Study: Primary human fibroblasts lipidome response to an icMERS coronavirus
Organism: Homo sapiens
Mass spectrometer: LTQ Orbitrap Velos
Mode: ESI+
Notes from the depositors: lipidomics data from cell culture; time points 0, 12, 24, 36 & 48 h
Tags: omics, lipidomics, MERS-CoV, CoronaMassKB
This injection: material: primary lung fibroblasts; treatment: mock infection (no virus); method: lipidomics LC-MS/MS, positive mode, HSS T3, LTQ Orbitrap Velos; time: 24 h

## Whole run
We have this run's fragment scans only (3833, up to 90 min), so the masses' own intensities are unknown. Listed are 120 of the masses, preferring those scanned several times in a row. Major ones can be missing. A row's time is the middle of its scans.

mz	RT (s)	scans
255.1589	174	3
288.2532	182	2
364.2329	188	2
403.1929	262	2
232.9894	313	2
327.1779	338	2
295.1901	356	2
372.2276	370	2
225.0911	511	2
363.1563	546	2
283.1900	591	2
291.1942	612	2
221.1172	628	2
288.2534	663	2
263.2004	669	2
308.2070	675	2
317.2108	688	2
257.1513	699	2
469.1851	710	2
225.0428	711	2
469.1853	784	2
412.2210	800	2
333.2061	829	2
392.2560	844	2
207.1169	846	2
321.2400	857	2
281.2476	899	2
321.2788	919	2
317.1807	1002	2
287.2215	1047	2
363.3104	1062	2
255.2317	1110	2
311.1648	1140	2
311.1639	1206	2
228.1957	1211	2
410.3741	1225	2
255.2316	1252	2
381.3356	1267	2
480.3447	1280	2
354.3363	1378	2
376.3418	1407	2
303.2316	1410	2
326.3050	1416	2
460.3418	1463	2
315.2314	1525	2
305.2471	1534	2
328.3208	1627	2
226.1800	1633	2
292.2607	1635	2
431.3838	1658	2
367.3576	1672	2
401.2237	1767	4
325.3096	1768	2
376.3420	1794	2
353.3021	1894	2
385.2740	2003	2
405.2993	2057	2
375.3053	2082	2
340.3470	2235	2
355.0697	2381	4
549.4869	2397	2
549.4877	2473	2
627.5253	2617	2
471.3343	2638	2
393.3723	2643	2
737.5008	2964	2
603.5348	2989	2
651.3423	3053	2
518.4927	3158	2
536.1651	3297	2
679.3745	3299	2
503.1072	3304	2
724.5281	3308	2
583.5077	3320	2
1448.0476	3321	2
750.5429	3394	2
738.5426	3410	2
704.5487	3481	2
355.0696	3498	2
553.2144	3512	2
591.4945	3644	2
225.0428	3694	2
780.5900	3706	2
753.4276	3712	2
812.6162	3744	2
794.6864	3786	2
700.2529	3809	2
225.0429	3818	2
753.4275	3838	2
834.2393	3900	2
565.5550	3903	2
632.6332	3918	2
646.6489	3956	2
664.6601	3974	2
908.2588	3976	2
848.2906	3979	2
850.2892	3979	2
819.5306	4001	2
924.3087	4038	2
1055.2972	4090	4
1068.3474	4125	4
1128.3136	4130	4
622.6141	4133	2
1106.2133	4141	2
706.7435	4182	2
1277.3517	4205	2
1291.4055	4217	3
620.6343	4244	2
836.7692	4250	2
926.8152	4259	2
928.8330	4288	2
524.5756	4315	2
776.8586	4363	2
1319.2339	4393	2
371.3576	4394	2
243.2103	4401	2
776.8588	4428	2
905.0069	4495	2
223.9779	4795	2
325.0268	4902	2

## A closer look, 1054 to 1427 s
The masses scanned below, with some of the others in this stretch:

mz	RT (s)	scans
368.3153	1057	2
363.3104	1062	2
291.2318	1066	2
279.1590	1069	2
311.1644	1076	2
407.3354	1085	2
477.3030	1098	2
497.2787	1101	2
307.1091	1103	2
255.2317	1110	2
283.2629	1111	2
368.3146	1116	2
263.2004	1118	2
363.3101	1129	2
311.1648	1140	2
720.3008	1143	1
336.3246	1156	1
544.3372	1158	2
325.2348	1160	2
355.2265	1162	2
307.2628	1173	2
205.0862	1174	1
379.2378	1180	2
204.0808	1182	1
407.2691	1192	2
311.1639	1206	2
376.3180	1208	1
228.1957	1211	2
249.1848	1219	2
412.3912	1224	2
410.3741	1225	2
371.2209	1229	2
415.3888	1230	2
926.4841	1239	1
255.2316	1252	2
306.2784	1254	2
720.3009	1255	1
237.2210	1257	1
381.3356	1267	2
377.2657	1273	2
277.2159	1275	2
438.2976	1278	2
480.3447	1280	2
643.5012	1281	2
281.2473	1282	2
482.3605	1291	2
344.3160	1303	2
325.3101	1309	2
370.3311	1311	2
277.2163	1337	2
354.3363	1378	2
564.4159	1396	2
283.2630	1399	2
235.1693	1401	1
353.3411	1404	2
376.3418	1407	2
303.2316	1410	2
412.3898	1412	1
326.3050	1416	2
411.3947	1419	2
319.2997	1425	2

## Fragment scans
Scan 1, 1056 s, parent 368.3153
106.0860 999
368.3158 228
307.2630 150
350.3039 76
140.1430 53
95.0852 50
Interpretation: Tentatively the lipid FA 18:2 amide of diethanolamine (C22H41NO3, [M+H]+). (p = 0.54)

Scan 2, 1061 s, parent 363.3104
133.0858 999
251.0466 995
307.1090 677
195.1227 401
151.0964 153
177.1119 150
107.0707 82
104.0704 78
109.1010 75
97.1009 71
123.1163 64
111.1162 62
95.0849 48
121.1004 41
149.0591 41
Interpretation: Assigned ions: 195.1227 C8H19O5+, 151.0964 C6H15O4+. Likely 3,6,9,12-Tetraoxatetracosan-1-ol, CCCCCCCCCCCCOCCOCCOCCOCCO or a close isomer (C20H42O5, [M+H]+). (p = 0.89). Class: Organooxygen compounds.
Possible structures for C20H42O5 [M+H]+ (probability): 0.41 3,6,9,12-Tetraoxatetracosan-1-ol, CCCCCCCCCCCCOCCOCCOCCOCCO | 0.59 none of these

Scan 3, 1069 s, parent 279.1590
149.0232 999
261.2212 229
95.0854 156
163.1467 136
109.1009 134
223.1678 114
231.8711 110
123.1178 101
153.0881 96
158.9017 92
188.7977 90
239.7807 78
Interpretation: C16H23O4+; most likely C16H22O4 as [M+H]+. No structure assigned. (p = 0.80). Class: Benzene and substituted derivatives. A better scan would help confirm this.
Possible structures for C16H22O4 [M+H]+ (probability): 0.12 Dibutyl phthalate, CCCCOC(=O)c1ccccc1C(=O)OCCCC | 0.03 Diisobutyl phthalate, CC(C)COC(=O)c1ccccc1C(=O)OCC(C)C | 0.85 none of these

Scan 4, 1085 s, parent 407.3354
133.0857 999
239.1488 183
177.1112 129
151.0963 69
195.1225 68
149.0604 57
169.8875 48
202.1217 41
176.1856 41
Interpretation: Assigned ions: 239.1488 C10H23O6+, 195.1225 C8H19O5+, 151.0963 C6H15O4+. [M+H]+ of C22H46O6; a weak lead is Laureth-5, CCCCCCCCCCCCOCCOCCOCCOCCOCCO or something close to it. (p = 0.50) Class: Organooxygen compounds.

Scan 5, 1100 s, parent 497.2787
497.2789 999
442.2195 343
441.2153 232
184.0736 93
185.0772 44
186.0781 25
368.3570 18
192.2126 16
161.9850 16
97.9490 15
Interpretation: Losses from the precursor: C4H8 to 441.2153. Ion formula C28H43NaO4P+; adduct and structure open. Another ion of the same compound would help confirm this.

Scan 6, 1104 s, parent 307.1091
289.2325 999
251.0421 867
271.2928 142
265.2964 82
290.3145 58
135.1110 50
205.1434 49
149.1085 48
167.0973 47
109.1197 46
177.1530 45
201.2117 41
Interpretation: Tentative composition C16H20O4P+. Much of the strong signal is not assigned to this ion.

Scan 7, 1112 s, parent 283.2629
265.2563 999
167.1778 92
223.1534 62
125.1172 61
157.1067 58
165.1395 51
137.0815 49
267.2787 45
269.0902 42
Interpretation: Tentative composition C18H35O2+.

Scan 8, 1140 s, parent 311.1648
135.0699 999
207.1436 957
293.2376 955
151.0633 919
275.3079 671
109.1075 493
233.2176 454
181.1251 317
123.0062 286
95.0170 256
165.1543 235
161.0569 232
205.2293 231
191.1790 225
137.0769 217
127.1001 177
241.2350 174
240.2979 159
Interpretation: Ion formula C20H23O3+; adduct and structure open. A better scan would help confirm this. Much of the strong signal is not assigned to this ion.

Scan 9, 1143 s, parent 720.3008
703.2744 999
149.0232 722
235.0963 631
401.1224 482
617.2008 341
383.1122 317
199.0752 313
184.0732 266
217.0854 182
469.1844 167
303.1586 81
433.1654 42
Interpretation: Losses from the precursor: NH3 to 703.2744. Assigned product ions: 703.2744 C39H43O12+, 149.0232 C8H5O3+. Tentative composition C39H46NO12+. (p = 0.69)

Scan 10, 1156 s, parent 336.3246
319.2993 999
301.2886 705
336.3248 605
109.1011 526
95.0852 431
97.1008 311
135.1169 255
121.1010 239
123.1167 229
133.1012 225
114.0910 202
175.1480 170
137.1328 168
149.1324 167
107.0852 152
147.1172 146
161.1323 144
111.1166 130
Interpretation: Losses from the precursor: NH3 to 319.2993, H2O + NH3 to 301.2886. Peaks explained: 319.2993 C22H39O+, 301.2886 C22H37+, 135.1169 C10H15+, 109.1011 C8H13+, 97.1008 C7H13+, 95.0852 C7H11+. Tentatively the lipid FA 22:2 amide (C22H41NO, [M+H]+). (p = 0.80)

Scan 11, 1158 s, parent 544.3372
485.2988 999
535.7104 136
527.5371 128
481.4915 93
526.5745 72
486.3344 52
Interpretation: Assigned ions: 486.3344 C26H49NO5P+, 485.2988 C24H47NaO6P+. Tentative composition C26H52NNaO7P+. (p = 0.68)

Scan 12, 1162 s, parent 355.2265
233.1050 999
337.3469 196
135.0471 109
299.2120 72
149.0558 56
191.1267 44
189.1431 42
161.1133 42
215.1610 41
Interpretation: Ion formula C23H31O3+; adduct and structure open. A better scan would help confirm this. Much of the strong signal is not assigned to this ion.

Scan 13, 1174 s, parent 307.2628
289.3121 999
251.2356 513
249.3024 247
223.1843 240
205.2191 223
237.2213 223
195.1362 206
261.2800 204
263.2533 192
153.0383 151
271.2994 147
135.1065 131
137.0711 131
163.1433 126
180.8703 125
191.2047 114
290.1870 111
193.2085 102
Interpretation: Tentative composition C20H35O2+. Much of the strong signal is not assigned to this ion.

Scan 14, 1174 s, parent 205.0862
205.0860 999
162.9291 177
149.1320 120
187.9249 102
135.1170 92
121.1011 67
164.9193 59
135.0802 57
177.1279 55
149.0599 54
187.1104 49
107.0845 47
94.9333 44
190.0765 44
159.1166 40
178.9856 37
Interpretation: Tentative composition C12H13O3+. This spectrum alone may not be enough to confirm it.

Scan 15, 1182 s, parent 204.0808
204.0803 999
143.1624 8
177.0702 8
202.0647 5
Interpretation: Losses from the precursor: HCN to 177.0702. Tentative composition C15H10N+.

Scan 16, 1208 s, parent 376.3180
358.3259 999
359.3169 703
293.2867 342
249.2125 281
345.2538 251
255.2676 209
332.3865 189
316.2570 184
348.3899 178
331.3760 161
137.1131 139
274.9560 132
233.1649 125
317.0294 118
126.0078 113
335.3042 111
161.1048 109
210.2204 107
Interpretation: Formula: undetermined. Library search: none.

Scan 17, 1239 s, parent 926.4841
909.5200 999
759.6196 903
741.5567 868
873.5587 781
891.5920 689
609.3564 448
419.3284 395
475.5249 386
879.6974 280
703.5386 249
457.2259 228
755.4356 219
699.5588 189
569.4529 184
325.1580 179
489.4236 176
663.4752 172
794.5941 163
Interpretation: Ion formula C57H68NO10+; adduct and structure open. A better scan would help confirm this. Much of the strong signal is not assigned to this ion.

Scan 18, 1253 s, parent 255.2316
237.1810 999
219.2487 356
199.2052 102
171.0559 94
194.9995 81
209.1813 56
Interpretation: Ion formula C16H31O2+; adduct and structure open. A better scan would help confirm this. Much of the strong signal is not assigned to this ion.

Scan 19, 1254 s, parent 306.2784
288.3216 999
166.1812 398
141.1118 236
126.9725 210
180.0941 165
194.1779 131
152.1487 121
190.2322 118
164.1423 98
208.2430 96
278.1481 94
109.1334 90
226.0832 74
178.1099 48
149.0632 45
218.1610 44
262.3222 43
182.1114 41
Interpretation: Ion formula C20H36NO+; adduct and structure open. A better scan would help confirm this. Much of the strong signal is not assigned to this ion.

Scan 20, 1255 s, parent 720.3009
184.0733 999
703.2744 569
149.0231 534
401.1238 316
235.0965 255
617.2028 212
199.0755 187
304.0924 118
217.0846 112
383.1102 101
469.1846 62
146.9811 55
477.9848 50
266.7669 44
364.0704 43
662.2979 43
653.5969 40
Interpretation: Losses from the precursor: NH3 to 703.2744. Formula: undetermined. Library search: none.

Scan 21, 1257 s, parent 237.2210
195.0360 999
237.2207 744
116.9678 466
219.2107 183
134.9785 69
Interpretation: Losses from the precursor: H2O to 219.2107. Ion formula C16H29O+; adduct and structure open. Much of the strong signal is not assigned to this ion.

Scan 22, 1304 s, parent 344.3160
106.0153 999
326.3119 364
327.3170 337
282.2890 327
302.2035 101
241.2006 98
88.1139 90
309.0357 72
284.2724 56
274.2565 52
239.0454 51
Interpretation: Tentative composition C20H42NO3+. Much of the strong signal is not assigned to this ion.

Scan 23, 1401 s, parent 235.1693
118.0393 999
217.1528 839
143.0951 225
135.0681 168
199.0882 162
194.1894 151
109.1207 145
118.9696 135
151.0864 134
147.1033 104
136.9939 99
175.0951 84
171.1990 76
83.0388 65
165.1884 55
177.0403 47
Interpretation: Formula: undetermined. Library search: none.

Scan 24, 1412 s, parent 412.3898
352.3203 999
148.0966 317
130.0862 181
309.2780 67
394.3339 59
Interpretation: Fragments with one fitting formula: 148.0966 C6H14NO3+, 130.0862 C6H12NO2+. Formula: undetermined. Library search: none.

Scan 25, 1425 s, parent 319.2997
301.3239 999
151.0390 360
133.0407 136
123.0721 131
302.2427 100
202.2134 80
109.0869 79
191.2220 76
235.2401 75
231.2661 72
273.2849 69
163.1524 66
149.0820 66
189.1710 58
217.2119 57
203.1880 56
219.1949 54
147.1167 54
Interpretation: Ion formula C22H39O+; adduct and structure open. A better scan would help confirm this. Much of the strong signal is not assigned to this ion.

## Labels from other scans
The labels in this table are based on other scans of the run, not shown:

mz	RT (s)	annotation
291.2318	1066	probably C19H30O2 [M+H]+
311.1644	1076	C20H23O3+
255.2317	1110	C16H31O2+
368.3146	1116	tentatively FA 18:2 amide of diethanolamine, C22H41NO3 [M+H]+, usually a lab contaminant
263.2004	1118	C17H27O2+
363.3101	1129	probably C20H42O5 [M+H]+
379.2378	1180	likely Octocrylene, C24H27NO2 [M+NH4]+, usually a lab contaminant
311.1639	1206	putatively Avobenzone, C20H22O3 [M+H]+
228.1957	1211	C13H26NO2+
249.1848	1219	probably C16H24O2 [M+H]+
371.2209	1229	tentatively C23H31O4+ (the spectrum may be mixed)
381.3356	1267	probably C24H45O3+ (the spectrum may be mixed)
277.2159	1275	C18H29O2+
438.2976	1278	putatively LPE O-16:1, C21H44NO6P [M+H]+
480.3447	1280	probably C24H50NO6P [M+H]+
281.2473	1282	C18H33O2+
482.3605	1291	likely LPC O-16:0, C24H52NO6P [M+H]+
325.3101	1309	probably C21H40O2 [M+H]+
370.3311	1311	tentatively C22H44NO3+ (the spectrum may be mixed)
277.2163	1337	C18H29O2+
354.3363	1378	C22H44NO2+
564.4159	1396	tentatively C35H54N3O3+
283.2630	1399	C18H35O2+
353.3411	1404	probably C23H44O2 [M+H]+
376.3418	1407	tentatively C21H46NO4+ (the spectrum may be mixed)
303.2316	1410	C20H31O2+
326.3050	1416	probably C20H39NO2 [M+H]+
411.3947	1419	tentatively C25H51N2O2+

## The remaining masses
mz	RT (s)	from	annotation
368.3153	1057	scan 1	tentatively FA 18:2 amide of diethanolamine, C22H41NO3 [M+H]+, usually a lab contaminant
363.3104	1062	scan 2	likely 3,6,9,12-Tetraoxatetracosan-1-ol or an isomer, C20H42O5 [M+H]+, usually a lab contaminant
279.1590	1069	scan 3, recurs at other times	probably C16H22O4 [M+H]+ (perhaps background, or a peak's tail)
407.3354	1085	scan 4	tentatively Laureth-5 or an isomer, C22H46O6 [M+H]+, usually a lab contaminant
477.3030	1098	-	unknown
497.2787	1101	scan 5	probably C28H43NaO4P+
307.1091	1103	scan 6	tentatively C16H20O4P+ (the spectrum may be mixed)
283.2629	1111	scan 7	tentatively C18H35O2+
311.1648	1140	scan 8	probably C20H23O3+ (the spectrum may be mixed)
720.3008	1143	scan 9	tentatively C39H46NO12+
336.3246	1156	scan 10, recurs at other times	tentatively FA 22:2 amide, C22H41NO [M+H]+, usually a lab contaminant (perhaps background, or a peak's tail)
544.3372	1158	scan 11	tentatively C26H52NNaO7P+
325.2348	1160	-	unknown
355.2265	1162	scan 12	probably C23H31O3+ (the spectrum may be mixed)
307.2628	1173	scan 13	tentatively C20H35O2+ (the spectrum may be mixed)
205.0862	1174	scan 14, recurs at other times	tentatively C12H13O3+ (perhaps background, or a peak's tail)
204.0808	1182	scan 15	tentatively C15H10N+
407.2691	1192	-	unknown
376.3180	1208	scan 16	unknown
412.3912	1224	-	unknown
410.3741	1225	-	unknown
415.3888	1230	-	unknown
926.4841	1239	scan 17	probably C57H68NO10+ (the spectrum may be mixed)
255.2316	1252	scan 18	probably C16H31O2+ (the spectrum may be mixed)
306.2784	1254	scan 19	probably C20H36NO+ (the spectrum may be mixed)
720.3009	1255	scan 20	unknown
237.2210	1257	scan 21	probably C16H29O+ (the spectrum may be mixed)
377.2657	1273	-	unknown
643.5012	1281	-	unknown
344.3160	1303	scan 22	tentatively C20H42NO3+ (the spectrum may be mixed)
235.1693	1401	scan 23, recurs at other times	unknown (perhaps background, or a peak's tail)
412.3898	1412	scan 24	unknown
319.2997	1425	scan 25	probably C22H39O+ (the spectrum may be mixed)